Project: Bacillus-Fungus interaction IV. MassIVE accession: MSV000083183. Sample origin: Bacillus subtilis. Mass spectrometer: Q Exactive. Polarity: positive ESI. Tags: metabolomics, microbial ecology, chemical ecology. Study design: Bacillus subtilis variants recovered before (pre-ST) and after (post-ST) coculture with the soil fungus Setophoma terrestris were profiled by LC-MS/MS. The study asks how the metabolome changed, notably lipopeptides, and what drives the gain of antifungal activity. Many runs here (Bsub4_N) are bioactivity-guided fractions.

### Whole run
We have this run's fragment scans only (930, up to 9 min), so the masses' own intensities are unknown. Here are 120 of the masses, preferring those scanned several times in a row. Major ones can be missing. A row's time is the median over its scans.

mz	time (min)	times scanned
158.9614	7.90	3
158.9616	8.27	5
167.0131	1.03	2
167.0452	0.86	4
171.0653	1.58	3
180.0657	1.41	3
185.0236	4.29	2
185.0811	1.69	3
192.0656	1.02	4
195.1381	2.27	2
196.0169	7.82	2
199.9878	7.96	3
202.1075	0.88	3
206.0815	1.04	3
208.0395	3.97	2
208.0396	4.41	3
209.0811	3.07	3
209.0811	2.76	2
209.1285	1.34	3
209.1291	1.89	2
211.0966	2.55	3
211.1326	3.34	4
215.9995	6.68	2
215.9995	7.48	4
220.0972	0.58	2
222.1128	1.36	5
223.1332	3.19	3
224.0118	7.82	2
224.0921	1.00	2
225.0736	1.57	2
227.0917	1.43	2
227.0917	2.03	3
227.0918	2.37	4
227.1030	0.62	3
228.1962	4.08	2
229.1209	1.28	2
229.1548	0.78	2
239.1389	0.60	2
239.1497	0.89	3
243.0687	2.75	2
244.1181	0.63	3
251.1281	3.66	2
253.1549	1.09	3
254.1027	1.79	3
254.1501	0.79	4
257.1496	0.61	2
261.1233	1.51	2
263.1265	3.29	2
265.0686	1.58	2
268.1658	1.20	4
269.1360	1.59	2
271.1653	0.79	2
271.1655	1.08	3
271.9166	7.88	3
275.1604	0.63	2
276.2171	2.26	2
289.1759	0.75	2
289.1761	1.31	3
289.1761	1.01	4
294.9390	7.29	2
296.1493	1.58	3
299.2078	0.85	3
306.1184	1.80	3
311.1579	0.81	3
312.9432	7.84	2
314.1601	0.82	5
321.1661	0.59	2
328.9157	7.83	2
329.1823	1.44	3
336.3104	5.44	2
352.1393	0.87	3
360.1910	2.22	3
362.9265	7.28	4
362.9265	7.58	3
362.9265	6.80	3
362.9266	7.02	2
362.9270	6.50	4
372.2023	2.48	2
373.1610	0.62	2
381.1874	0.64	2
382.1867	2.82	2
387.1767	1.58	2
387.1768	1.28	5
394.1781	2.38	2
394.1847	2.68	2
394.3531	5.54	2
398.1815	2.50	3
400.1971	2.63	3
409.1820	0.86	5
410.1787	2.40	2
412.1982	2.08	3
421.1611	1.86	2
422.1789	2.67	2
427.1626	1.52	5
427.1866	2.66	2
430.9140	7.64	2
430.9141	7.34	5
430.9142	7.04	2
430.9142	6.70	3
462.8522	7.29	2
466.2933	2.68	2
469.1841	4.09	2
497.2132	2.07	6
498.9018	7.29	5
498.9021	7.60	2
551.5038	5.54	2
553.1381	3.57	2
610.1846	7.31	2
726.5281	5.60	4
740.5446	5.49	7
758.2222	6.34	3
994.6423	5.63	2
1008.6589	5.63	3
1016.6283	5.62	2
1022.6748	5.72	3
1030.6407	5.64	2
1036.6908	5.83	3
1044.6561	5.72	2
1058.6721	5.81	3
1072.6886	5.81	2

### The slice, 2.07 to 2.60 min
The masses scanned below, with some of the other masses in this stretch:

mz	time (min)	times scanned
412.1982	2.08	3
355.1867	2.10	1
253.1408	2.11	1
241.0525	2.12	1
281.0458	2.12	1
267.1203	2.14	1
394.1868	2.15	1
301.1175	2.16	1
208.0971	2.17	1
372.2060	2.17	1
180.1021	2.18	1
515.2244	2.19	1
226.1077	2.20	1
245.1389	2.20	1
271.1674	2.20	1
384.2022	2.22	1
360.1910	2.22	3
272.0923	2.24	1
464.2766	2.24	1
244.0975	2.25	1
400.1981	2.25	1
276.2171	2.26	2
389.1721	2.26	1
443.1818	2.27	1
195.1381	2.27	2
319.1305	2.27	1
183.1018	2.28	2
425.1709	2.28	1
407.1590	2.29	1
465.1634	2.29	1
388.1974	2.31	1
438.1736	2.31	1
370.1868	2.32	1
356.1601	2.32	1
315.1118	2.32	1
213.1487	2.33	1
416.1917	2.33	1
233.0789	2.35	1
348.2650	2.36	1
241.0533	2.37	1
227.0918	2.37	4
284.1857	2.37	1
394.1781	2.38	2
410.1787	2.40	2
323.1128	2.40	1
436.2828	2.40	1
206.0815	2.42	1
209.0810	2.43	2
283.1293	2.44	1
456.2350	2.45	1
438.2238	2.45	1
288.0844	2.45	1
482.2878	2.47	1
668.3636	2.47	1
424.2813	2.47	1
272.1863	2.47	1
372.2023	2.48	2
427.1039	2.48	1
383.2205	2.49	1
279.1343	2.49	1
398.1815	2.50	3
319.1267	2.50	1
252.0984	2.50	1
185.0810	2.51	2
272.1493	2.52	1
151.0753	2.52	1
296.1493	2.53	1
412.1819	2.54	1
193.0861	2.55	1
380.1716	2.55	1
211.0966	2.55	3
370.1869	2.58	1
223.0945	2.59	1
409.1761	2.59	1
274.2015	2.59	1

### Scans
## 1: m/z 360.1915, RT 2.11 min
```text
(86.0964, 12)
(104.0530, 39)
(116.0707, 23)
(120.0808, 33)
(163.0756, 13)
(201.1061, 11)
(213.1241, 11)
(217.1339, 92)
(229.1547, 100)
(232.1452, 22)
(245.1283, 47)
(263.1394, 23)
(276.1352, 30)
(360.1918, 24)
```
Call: [M+H]+ of C19H25N3O4; probably Pro-Phe-Pro, O=C(NC(Cc1ccccc1)C(=O)N1CCCC1C(=O)O)C1CCCN1 or a near isomer. Likely class: Polypeptides.
Annotated peaks:
- 86.0964 = C5H12N+
- 116.0707 = C5H10NO2+
- 120.0808 = C8H10N+
- 163.0756 = C10H11O2+
- 213.1241 = C10H17N2O3+
- 217.1339 = C13H17N2O+
- 229.1547 = C11H21N2O3+
- 232.1452 = C13H18N3O+
- 245.1283 = C14H17N2O2+
- 263.1394 = C14H19N2O3+ loss of C5H7NO
- 276.1352 = C14H18N3O3+ loss of C5H8O
- 360.1918 = C19H26N3O4+ (precursor)

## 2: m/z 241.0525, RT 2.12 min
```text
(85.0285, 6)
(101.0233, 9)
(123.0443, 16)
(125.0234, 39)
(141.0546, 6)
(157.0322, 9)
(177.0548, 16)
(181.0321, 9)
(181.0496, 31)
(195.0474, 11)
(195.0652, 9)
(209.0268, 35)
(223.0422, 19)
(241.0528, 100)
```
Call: Best ion formula, uncertain: C11H13O4S+.
Annotated peaks:
- 85.0285 = C4H5O2+
- 101.0233 = C4H5O3+
- 123.0443 = C7H7O2+
- 125.0234 = C6H5O3+
- 141.0546 = C7H9O3+ loss of C4H4OS
- 157.0322 = C7H9O2S+ loss of C4H4O2
- 177.0548 = C10H9O3+ loss of CH4OS
- 181.0321 = C9H9O2S+ loss of C2H4O2
- 181.0496 = C9H9O4+ loss of C2H4S
- 195.0474 = C10H11O2S+ loss of CH2O2
- 195.0652 = C10H11O4+ loss of CH2S
- 209.0268 = C10H9O3S+ loss of CH4O
- 223.0422 = C11H11O3S+ loss of H2O
- 241.0528 = C11H13O4S+ (precursor)

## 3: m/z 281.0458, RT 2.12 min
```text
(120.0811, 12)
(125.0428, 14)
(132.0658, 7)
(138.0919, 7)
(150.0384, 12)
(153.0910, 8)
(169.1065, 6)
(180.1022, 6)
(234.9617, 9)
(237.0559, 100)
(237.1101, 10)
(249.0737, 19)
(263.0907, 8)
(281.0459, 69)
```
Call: Precursor loses CO2 to 237.0559. Small ions: 132.0658 C5H10NO3+.

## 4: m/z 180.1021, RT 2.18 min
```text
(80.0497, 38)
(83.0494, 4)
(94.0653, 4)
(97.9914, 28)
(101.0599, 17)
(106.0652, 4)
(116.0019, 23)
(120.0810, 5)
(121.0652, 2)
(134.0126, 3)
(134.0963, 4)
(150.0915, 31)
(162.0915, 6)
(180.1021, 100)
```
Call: Composition C10H14NO2+; not identified further.
Annotated peaks:
- 80.0497 = C5H6N+
- 83.0494 = C5H7O+ loss of C5H7NO
- 94.0653 = C6H8N+ loss of C4H6O2
- 101.0599 = C5H9O2+ loss of C5H5N
- 106.0652 = C7H8N+ loss of C3H6O2
- 120.0810 = C8H10N+ loss of C2H4O2
- 121.0652 = C8H9O+ loss of C2H5NO
- 134.0963 = C9H12N+ loss of CH2O2
- 150.0915 = C9H12NO+ loss of CH2O
- 162.0915 = C10H12NO+ loss of H2O
- 180.1021 = C10H14NO2+ (precursor)

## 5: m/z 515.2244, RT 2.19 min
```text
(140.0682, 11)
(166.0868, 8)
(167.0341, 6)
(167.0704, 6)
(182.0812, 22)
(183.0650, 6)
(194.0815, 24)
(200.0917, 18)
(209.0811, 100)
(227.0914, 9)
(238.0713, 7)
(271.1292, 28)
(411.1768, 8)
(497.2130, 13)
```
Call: Best ion formula, uncertain: C23H35N2O11+.
Annotated peaks:
- 166.0868 = C9H12NO2+
- 167.0341 = C8H7O4+
- 167.0704 = C9H11O3+
- 182.0812 = C9H12NO3+
- 183.0650 = C9H11O4+
- 194.0815 = C10H12NO3+
- 200.0917 = C9H14NO4+
- 209.0811 = C11H13O4+
- 227.0914 = C11H15O5+
- 238.0713 = C11H12NO5+
- 271.1292 = C12H19N2O5+
- 411.1768 = C19H27N2O8+
- 497.2130 = C23H33N2O10+ loss of H2O

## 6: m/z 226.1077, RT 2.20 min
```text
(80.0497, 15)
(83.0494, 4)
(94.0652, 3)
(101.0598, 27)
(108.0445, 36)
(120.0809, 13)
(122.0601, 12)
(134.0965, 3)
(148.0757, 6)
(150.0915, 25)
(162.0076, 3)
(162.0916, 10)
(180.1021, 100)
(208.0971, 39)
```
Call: Likely formula C11H15NO4 ([M+H]+, ion C11H16NO4+).
Structure candidates for C11H15NO4 [M+H]+, most likely first:
- 5-[2-formyl-5-(hydroxymethyl)pyrrol-1-yl]pentanoic acid, O=Cc1ccc(CO)n1CCCCC(=O)O (in silico): 0.11
- something else: 0.89
Annotated peaks:
- 80.0497 = C5H6N+
- 83.0494 = C5H7O+
- 101.0598 = C5H9O2+
- 108.0445 = C6H6NO+
- 120.0809 = C8H10N+
- 122.0601 = C7H8NO+
- 148.0757 = C9H10NO+ loss of C2H6O3
- 150.0915 = C9H12NO+ loss of C2H4O3
- 162.0916 = C10H12NO+ loss of CH2O2 + H2O
- 180.1021 = C10H14NO2+ loss of CH2O2
- 208.0971 = C11H14NO3+ loss of H2O

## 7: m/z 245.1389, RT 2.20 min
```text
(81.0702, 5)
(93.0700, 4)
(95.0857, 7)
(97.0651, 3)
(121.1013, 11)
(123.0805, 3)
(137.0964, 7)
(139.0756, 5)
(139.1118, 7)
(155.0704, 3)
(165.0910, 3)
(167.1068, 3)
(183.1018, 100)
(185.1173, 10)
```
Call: Composition C12H21O5+; not identified further.
Annotated peaks:
- 81.0702 = C6H9+
- 93.0700 = C7H9+
- 95.0857 = C7H11+
- 121.1013 = C9H13+
- 137.0964 = C9H13O+
- 139.0756 = C8H11O2+
- 139.1118 = C9H15O+
- 183.1018 = C10H15O3+ loss of C2H6O2
- 185.1173 = C10H17O3+ loss of C2H4O2

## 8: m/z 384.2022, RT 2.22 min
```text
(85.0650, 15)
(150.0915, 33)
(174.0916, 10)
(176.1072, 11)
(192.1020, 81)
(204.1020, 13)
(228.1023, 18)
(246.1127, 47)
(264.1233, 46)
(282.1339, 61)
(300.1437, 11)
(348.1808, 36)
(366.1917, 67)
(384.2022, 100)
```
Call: Likely formula C19H29NO7 ([M+H]+, ion C19H30NO7+).
Annotated peaks:
- 85.0650 = C5H9O+
- 150.0915 = C9H12NO+
- 174.0916 = C11H12NO+
- 176.1072 = C11H14NO+
- 192.1020 = C11H14NO2+
- 204.1020 = C12H14NO2+
- 264.1233 = C14H18NO4+
- 282.1339 = C14H20NO5+
- 300.1437 = C14H22NO6+ loss of C5H8O
- 348.1808 = C19H26NO5+ loss of 2 H2O
- 366.1917 = C19H28NO6+ loss of H2O
- 384.2022 = C19H30NO7+ (precursor)

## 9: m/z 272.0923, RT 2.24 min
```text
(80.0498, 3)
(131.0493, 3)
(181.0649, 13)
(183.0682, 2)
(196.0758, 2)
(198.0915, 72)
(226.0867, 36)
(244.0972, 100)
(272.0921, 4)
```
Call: Composition C15H14NO4+; not identified further. Likely class: Carboxylic acids and derivatives.
Structure candidates for C15H13NO4 [M+H]+, most likely first:
- O=Cc1ccc2n1C(Cc1ccc(O)cc1)C(=O)OC2: 0.12
- something else: 0.88
Annotated peaks:
- 181.0649 = C13H9O+ loss of C2H5NO3
- 198.0915 = C13H12NO+ loss of C2H2O3
- 226.0867 = C14H12NO2+ loss of CH2O2
- 244.0972 = C14H14NO3+ loss of CO
- 272.0921 = C15H14NO4+ (precursor)

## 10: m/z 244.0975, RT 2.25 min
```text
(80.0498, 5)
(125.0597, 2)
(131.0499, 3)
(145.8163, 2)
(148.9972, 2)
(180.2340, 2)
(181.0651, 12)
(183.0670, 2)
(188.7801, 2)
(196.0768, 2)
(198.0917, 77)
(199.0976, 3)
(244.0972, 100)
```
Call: Composition C14H14NO3+; not identified further.
Annotated peaks:
- 80.0498 = C5H6N+
- 131.0499 = C9H7O+
- 181.0651 = C13H9O+ loss of CH5NO2
- 198.0917 = C13H12NO+ loss of CH2O2
- 244.0972 = C14H14NO3+ (precursor)

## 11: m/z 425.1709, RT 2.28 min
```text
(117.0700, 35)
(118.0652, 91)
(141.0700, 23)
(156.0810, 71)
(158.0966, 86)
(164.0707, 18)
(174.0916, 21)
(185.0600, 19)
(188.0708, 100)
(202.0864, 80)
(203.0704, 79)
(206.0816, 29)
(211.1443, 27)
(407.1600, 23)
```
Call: Likely formula C23H24N2O6 ([M+H]+, ion C23H25N2O6+). Likely class: Carboxylic acids and derivatives.
Annotated peaks:
- 117.0700 = C9H9+
- 118.0652 = C8H8N+
- 141.0700 = C11H9+
- 156.0810 = C11H10N+
- 158.0966 = C11H12N+
- 164.0707 = C9H10NO2+
- 174.0916 = C11H12NO+
- 185.0600 = C12H9O2+
- 188.0708 = C11H10NO2+
- 202.0864 = C12H12NO2+
- 203.0704 = C12H11O3+
- 206.0816 = C11H12NO3+
- 211.1443 = C11H19N2O2+
- 407.1600 = C23H23N2O5+ loss of H2O

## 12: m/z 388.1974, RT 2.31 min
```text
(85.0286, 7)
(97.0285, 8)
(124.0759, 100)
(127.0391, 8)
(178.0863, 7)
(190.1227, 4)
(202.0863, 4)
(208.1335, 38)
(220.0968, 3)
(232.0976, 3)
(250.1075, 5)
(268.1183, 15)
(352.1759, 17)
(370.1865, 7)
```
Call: Best ion formula, uncertain: C18H30NO8+. Another ion of the same compound would help confirm this.
Annotated peaks:
- 85.0286 = C4H5O2+
- 97.0285 = C5H5O2+
- 124.0759 = C7H10NO+
- 127.0391 = C6H7O3+
- 178.0863 = C10H12NO2+
- 202.0863 = C12H12NO2+
- 208.1335 = C12H18NO2+
- 268.1183 = C13H18NO5+
- 352.1759 = C18H26NO6+ loss of 2 H2O
- 370.1865 = C18H28NO7+ loss of H2O

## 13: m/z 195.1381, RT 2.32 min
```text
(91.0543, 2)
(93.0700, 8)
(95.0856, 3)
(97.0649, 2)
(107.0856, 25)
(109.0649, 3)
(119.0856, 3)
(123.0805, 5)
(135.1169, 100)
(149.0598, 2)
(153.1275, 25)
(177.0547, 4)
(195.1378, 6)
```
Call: Composition C12H19O2+; not identified further.
Annotated peaks:
- 93.0700 = C7H9+
- 107.0856 = C8H11+ loss of C4H8O2
- 123.0805 = C8H11O+ loss of C4H8O
- 135.1169 = C10H15+ loss of C2H4O2
- 153.1275 = C10H17O+ loss of C2H2O
- 195.1378 = C12H19O2+ (precursor)

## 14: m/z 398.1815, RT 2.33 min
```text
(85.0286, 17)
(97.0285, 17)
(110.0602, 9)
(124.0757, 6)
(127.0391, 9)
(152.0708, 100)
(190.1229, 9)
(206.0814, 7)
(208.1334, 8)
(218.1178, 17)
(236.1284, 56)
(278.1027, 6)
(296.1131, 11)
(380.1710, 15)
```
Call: Composition C19H28NO8+; not identified further.
Annotated peaks:
- 85.0286 = C4H5O2+
- 97.0285 = C5H5O2+
- 110.0602 = C6H8NO+
- 124.0757 = C7H10NO+
- 127.0391 = C6H7O3+
- 152.0708 = C8H10NO2+
- 190.1229 = C12H16NO+
- 206.0814 = C11H12NO3+
- 208.1334 = C12H18NO2+
- 218.1178 = C13H16NO2+
- 236.1284 = C13H18NO3+
- 278.1027 = C14H16NO5+
- 296.1131 = C14H18NO6+
- 380.1710 = C19H26NO7+ loss of H2O

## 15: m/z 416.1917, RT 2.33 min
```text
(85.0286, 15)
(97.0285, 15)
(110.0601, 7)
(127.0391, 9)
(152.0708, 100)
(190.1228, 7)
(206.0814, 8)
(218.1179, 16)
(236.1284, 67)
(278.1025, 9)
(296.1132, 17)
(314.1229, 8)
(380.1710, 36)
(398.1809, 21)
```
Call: Composition C19H30NO9+; not identified further.
Annotated peaks:
- 85.0286 = C4H5O2+
- 97.0285 = C5H5O2+
- 110.0601 = C6H8NO+
- 127.0391 = C6H7O3+
- 152.0708 = C8H10NO2+
- 190.1228 = C12H16NO+
- 206.0814 = C11H12NO3+
- 218.1179 = C13H16NO2+
- 236.1284 = C13H18NO3+
- 296.1132 = C14H18NO6+
- 314.1229 = C14H20NO7+
- 380.1710 = C19H26NO7+ loss of 2 H2O
- 398.1809 = C19H28NO8+ loss of H2O

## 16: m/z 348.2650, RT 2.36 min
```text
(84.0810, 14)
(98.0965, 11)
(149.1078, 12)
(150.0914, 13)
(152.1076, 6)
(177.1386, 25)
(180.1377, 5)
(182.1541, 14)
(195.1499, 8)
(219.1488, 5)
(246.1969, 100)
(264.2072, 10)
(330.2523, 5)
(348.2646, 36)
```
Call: Likely formula C20H33N3O2 ([M+H]+, ion C20H34N3O2+).
Annotated peaks:
- 84.0810 = C5H10N+
- 98.0965 = C6H12N+
- 149.1078 = C9H13N2+
- 150.0914 = C9H12NO+
- 152.1076 = C9H14NO+
- 177.1386 = C11H17N2+
- 180.1377 = C11H18NO+
- 182.1541 = C11H20NO+
- 195.1499 = C11H19N2O+
- 219.1488 = C13H19N2O+
- 246.1969 = C15H24N3+
- 264.2072 = C15H26N3O+ loss of C5H8O
- 348.2646 = C20H34N3O2+ (precursor)

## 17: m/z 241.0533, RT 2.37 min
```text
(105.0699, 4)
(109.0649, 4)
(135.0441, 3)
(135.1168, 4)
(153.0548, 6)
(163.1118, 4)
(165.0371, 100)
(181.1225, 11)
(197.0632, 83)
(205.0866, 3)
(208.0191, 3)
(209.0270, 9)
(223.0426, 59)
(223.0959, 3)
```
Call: Best ion formula, uncertain: C11H13O4S+.
Annotated peaks:
- 153.0548 = C8H9O3+ loss of C3H4OS
- 165.0371 = C9H9OS+ loss of C2H4O3
- 197.0632 = C10H13O2S+ loss of CO2
- 209.0270 = C10H9O3S+ loss of CH4O
- 223.0426 = C11H11O3S+ loss of H2O

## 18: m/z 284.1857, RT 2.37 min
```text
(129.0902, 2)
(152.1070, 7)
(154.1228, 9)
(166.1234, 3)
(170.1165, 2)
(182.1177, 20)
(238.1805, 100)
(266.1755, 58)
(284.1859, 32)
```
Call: Composition C15H26NO4+; not identified further.
Annotated peaks:
- 152.1070 = C9H14NO+
- 154.1228 = C9H16NO+
- 182.1177 = C10H16NO2+
- 238.1805 = C14H24NO2+ loss of CH2O2
- 266.1755 = C15H24NO3+ loss of H2O
- 284.1859 = C15H26NO4+ (precursor)

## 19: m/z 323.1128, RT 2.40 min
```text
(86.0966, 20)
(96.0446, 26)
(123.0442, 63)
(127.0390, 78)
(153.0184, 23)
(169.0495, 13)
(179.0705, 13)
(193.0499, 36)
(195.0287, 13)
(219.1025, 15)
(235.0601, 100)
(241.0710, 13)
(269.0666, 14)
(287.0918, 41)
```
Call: The ion is best explained as C16H19O7+.
Annotated peaks:
- 123.0442 = C7H7O2+
- 127.0390 = C6H7O3+
- 153.0184 = C7H5O4+
- 169.0495 = C8H9O4+
- 179.0705 = C10H11O3+
- 193.0499 = C10H9O4+
- 195.0287 = C9H7O5+
- 219.1025 = C13H15O3+
- 235.0601 = C12H11O5+ loss of C4H8O2
- 241.0710 = C11H13O6+ loss of C5H6O
- 269.0666 = C12H13O7+ loss of C4H6
- 287.0918 = C16H15O5+ loss of 2 H2O

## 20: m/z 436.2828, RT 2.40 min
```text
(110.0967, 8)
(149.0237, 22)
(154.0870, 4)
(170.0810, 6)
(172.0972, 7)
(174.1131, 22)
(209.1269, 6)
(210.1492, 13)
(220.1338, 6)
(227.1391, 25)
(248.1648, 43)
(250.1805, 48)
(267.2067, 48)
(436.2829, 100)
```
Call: Small ions: 174.1131 C8H16NO3+, 172.0972 C8H14NO3+, 154.0870 C8H12NO2+, 110.0967 C7H12N+.

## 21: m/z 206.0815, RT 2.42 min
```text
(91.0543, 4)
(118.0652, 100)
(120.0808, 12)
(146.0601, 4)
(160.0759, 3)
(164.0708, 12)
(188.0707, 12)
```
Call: Composition C11H12NO3+; not identified further.
Annotated peaks:
- 91.0543 = C7H7+
- 118.0652 = C8H8N+ loss of C3H4O3
- 120.0808 = C8H10N+ loss of C3H2O3
- 164.0708 = C9H10NO2+ loss of C2H2O
- 188.0707 = C11H10NO2+ loss of H2O

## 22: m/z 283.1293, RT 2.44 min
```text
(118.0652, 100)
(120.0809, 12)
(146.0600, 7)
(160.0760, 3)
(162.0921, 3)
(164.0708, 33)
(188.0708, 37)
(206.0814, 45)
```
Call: Likely formula C13H15NO5 ([M+NH4]+, ion C13H19N2O5+). Likely class: Carboxylic acids and derivatives.
Structure candidates for C13H15NO5 [M+NH4]+, most likely first:
- CC(=O)NC(C(=O)O)C(OC(C)=O)c1ccccc1 (in silico): 0.17
- something else: 0.83
Annotated peaks:
- 118.0652 = C8H8N+
- 120.0809 = C8H10N+
- 146.0600 = C9H8NO+
- 164.0708 = C9H10NO2+
- 188.0708 = C11H10NO2+
- 206.0814 = C11H12NO3+ loss of C2H7NO2

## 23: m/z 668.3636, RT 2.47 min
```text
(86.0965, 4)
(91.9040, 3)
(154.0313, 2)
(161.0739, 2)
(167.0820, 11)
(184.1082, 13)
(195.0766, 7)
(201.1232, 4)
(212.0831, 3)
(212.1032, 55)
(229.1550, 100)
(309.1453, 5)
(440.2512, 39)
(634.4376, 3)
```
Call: Likely formula C30H49N7O10 ([M+H]+, ion C30H50N7O10+). Likely class: Peptidomimetics.
Annotated peaks:
- 167.0820 = C8H11N2O2+
- 184.1082 = C8H14N3O2+
- 195.0766 = C9H11N2O3+
- 201.1232 = C9H17N2O3+
- 212.1032 = C9H14N3O3+
- 229.1550 = C11H21N2O3+

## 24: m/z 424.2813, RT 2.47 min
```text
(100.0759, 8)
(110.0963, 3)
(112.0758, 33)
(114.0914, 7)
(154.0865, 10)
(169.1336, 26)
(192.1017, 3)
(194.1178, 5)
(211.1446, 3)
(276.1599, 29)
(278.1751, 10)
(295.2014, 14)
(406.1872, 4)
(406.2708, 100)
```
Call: Best ion formula, uncertain: C22H38N3O5+. Another ion of the same compound would help confirm this.
Annotated peaks:
- 100.0759 = C5H10NO+
- 112.0758 = C6H10NO+
- 114.0914 = C6H12NO+
- 154.0865 = C8H12NO2+
- 169.1336 = C9H17N2O+
- 194.1178 = C11H16NO2+
- 276.1599 = C16H22NO3+
- 278.1751 = C16H24NO3+
- 295.2014 = C16H27N2O3+
- 406.2708 = C22H36N3O4+ loss of H2O

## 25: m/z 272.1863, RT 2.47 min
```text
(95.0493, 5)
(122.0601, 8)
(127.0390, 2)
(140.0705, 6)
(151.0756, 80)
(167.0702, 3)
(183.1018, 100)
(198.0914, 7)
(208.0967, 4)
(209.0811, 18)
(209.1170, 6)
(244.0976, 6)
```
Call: Best ion formula, uncertain: C14H26NO4+.
Annotated peaks:
- 95.0493 = C6H7O+
- 122.0601 = C7H8NO+
- 140.0705 = C7H10NO2+
- 183.1018 = C10H15O3+ loss of C4H11NO
- 209.1170 = C12H17O3+

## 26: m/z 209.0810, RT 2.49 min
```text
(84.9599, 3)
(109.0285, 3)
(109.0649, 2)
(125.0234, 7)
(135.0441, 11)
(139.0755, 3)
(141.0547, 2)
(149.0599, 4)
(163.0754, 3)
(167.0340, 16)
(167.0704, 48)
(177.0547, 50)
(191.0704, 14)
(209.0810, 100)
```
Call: Composition C11H13O4+; not identified further.
Annotated peaks:
- 109.0285 = C6H5O2+
- 125.0234 = C6H5O3+ loss of C5H8O
- 135.0441 = C8H7O2+ loss of C3H6O2
- 139.0755 = C8H11O2+ loss of C3H2O2
- 149.0599 = C9H9O2+ loss of C2H4O2
- 163.0754 = C10H11O2+ loss of CH2O2
- 167.0340 = C8H7O4+ loss of C3H6
- 167.0704 = C9H11O3+ loss of C2H2O
- 177.0547 = C10H9O3+ loss of CH4O
- 191.0704 = C11H11O3+ loss of H2O
- 209.0810 = C11H13O4+ (precursor)

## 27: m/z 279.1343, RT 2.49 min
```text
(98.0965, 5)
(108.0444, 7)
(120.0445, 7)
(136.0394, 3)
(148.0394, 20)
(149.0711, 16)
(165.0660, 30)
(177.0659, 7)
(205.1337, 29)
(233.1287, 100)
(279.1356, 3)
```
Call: Composition C14H19N2O4+; not identified further. Likely class: Carboxylic acids and derivatives.
Annotated peaks:
- 98.0965 = C6H12N+
- 108.0444 = C6H6NO+
- 120.0445 = C7H6NO+
- 148.0394 = C8H6NO2+
- 149.0711 = C8H9N2O+
- 165.0660 = C8H9N2O2+
- 177.0659 = C9H9N2O2+
- 205.1337 = C12H17N2O+ loss of C2H2O3
- 233.1287 = C13H17N2O2+ loss of CH2O2
- 279.1356 = C14H19N2O4+ (precursor)

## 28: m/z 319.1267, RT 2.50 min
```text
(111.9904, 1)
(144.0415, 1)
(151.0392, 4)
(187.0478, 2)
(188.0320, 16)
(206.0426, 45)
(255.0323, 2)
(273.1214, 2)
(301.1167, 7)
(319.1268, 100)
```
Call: Likely formula C14H20N2O5 ([M+Na]+, ion C14H20N2NaO5+). Likely class: Carboxylic acids and derivatives.
Structure candidates for C14H20N2O5 [M+Na]+, most likely first:
- CCC(C)C(NC(=O)CCCN1C(=O)C=CC1=O)C(=O)O (in silico): 0.06
- CC(C)CC(NC(=O)CCCN1C(=O)C=CC1=O)C(=O)O (in silico): 0.05
- something else: 0.89
Annotated peaks:
- 151.0392 = C8H7O3+
- 187.0478 = C8H8N2NaO2+
- 188.0320 = C8H7NNaO3+
- 206.0426 = C8H9NNaO4+
- 273.1214 = C13H18N2NaO3+ loss of CH2O2
- 301.1167 = C14H18N2NaO4+ loss of H2O
- 319.1268 = C14H20N2NaO5+ (precursor)

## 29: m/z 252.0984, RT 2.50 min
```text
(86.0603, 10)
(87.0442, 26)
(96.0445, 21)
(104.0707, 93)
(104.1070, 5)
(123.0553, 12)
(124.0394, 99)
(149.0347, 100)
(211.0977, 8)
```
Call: Likely formula C11H13N3O4 ([M+H]+, ion C11H14N3O4+).
Annotated peaks:
- 86.0603 = C4H8NO+
- 87.0442 = C4H7O2+
- 96.0445 = C5H6NO+
- 104.0707 = C4H10NO2+
- 123.0553 = C6H7N2O+
- 124.0394 = C6H6NO2+
- 149.0347 = C7H5N2O2+

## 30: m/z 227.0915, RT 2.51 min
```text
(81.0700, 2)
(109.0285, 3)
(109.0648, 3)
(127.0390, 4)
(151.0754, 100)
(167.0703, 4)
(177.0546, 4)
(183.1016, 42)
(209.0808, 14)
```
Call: Likely formula C11H14O5 ([M+H]+, ion C11H15O5+).
Structure candidates for C11H14O5 [M+H]+, most likely first:
- COC1=CC(=O)OC2(C)OCC(C)C(O)=C12: 0.18
- Sarracenin, COC(=O)C1=COC2OC3CC1C2C(C)O3: 0.11
- COC(=O)C1=COC2OC3OC(C)CC2C13: 0.06
- COC(=O)C1=COC(C)C2COC(=O)CC12: 0.03
- something else: 0.62
Annotated peaks:
- 127.0390 = C6H7O3+
- 151.0754 = C9H11O2+ loss of C2H4O3
- 167.0703 = C9H11O3+ loss of C2H4O2
- 183.1016 = C10H15O3+ loss of CO2
- 209.0808 = C11H13O4+ loss of H2O

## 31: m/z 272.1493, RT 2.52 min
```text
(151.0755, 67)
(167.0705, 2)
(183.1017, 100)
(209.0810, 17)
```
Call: Composition C13H22NO5+; not identified further.
Annotated peaks:
- 151.0755 = C9H11O2+
- 183.1017 = C10H15O3+ loss of C3H7NO2
- 209.0810 = C11H13O4+

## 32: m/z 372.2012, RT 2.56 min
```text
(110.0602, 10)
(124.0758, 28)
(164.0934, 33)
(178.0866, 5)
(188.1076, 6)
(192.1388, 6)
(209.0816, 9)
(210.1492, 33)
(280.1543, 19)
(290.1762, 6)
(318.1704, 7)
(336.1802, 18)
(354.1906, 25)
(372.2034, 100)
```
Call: Precursor loses H2O to 354.1906, 2 H2O to 336.1802, 3 H2O to 318.1704, C6H10O5 to 210.1492. Small ions: 164.0934 C7H10N5+, 124.0758 C7H10NO+, 110.0602 C6H8NO+.

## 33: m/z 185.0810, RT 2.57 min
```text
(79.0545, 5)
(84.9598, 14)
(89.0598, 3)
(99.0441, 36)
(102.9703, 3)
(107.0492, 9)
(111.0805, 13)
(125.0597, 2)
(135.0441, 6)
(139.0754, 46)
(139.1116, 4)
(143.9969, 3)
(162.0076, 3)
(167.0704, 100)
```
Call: Composition C9H13O4+; not identified further.
Annotated peaks:
- 79.0545 = C6H7+
- 99.0441 = C5H7O2+ loss of C4H6O2
- 107.0492 = C7H7O+ loss of C2H6O3
- 111.0805 = C7H11O+ loss of C2H2O3
- 135.0441 = C8H7O2+
- 139.0754 = C8H11O2+ loss of CH2O2
- 167.0704 = C9H11O3+ loss of H2O

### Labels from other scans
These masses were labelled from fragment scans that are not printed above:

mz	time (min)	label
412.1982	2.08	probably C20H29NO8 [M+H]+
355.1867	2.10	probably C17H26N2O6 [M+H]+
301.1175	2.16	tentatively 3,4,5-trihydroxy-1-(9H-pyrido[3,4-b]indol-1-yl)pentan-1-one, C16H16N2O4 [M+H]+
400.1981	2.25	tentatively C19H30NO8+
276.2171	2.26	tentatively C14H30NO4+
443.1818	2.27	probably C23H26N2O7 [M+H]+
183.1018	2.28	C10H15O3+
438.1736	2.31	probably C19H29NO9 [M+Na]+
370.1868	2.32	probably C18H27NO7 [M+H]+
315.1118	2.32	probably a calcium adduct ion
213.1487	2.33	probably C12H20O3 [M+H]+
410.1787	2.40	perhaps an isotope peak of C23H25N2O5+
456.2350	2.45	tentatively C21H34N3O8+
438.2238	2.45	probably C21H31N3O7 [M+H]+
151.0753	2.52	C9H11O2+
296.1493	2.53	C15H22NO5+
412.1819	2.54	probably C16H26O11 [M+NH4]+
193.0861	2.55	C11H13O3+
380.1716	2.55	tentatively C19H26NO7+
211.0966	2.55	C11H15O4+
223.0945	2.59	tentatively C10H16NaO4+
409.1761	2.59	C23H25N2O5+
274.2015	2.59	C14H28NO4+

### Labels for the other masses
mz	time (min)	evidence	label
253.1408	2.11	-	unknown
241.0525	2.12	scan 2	tentatively C11H13O4S+
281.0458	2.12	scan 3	unknown
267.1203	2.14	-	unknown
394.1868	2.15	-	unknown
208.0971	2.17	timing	probably [M+H-H2O]+ of the molecule that gives 226.1077 (C11H15NO4)
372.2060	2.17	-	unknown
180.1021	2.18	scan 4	C10H14NO2+
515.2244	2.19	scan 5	tentatively C23H35N2O11+
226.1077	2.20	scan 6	probably C11H15NO4 [M+H]+
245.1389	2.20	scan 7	C12H21O5+
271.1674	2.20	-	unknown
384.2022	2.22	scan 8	probably C19H29NO7 [M+H]+
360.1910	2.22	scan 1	likely Pro-Phe-Pro or an isomer, C19H25N3O4 [M+H]+
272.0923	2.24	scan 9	C15H14NO4+
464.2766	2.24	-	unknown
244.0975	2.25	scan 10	C14H14NO3+
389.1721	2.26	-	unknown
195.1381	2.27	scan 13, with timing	probably [M+H-H2O]+ of the molecule that gives 213.1487 (C12H20O3)
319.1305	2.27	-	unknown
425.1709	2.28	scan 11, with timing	probably [M+H-H2O]+ of the molecule that gives 443.1818 (C23H26N2O7)
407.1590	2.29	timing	probably [M+H-2H2O]+ of the molecule that gives 443.1818 (C23H26N2O7)
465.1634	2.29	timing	probably [M+Na]+ of the molecule that gives 443.1818 (C23H26N2O7)
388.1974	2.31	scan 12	tentatively C18H30NO8+
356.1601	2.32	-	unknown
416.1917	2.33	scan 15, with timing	probably [M+H]+ of the molecule that gives 438.1736 (C19H29NO9)
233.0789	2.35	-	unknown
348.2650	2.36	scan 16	probably C20H33N3O2 [M+H]+
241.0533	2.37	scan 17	tentatively C11H13O4S+
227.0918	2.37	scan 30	probably C11H14O5 [M+H]+
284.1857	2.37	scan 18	C15H26NO4+
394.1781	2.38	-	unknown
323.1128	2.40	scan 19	C16H19O7+
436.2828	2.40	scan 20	unknown
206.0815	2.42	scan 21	C11H12NO3+
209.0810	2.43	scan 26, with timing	probably [M+H-H2O]+ of the molecule that gives 227.0918 (C11H14O5)
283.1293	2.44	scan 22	probably C13H15NO5 [M+NH4]+
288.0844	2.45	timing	probably [M+Na]+ of the molecule that gives 283.1293 (C13H15NO5)
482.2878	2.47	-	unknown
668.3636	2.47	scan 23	probably C30H49N7O10 [M+H]+
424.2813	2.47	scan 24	tentatively C22H38N3O5+
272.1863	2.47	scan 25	tentatively C14H26NO4+
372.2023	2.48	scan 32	unknown
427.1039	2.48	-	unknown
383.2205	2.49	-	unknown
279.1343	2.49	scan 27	C14H19N2O4+
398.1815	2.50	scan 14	C19H28NO8+
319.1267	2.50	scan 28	probably C14H20N2O5 [M+Na]+
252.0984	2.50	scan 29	probably C11H13N3O4 [M+H]+
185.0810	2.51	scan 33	C9H13O4+
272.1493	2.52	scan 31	C13H22NO5+
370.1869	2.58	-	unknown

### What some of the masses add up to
- At 2.20 min, 2 masses probably come from one molecule, C11H15NO4: 226.1077 [M+H]+ and 208.0971 [M+H-H2O]+.
- At 2.27 min, 4 masses probably come from one molecule, C23H26N2O7: 443.1818 [M+H]+, 465.1634 [M+Na]+, 425.1709 [M+H-H2O]+ and 407.1590 [M+H-2H2O]+.
- At 2.31 min, 2 masses probably come from one molecule, C19H29NO9: 438.1736 [M+Na]+ and 416.1917 [M+H]+.
- At 2.33 min, 2 masses probably come from one molecule, C12H20O3: 213.1487 [M+H]+ and 195.1381 [M+H-H2O]+.
- At 2.37 min, 2 masses probably come from one molecule, C11H14O5: 227.0918 [M+H]+ and 209.0810 [M+H-H2O]+.
- At 2.44 min, 2 masses probably come from one molecule, C13H15NO5: 283.1293 [M+NH4]+ and 288.0844 [M+Na]+.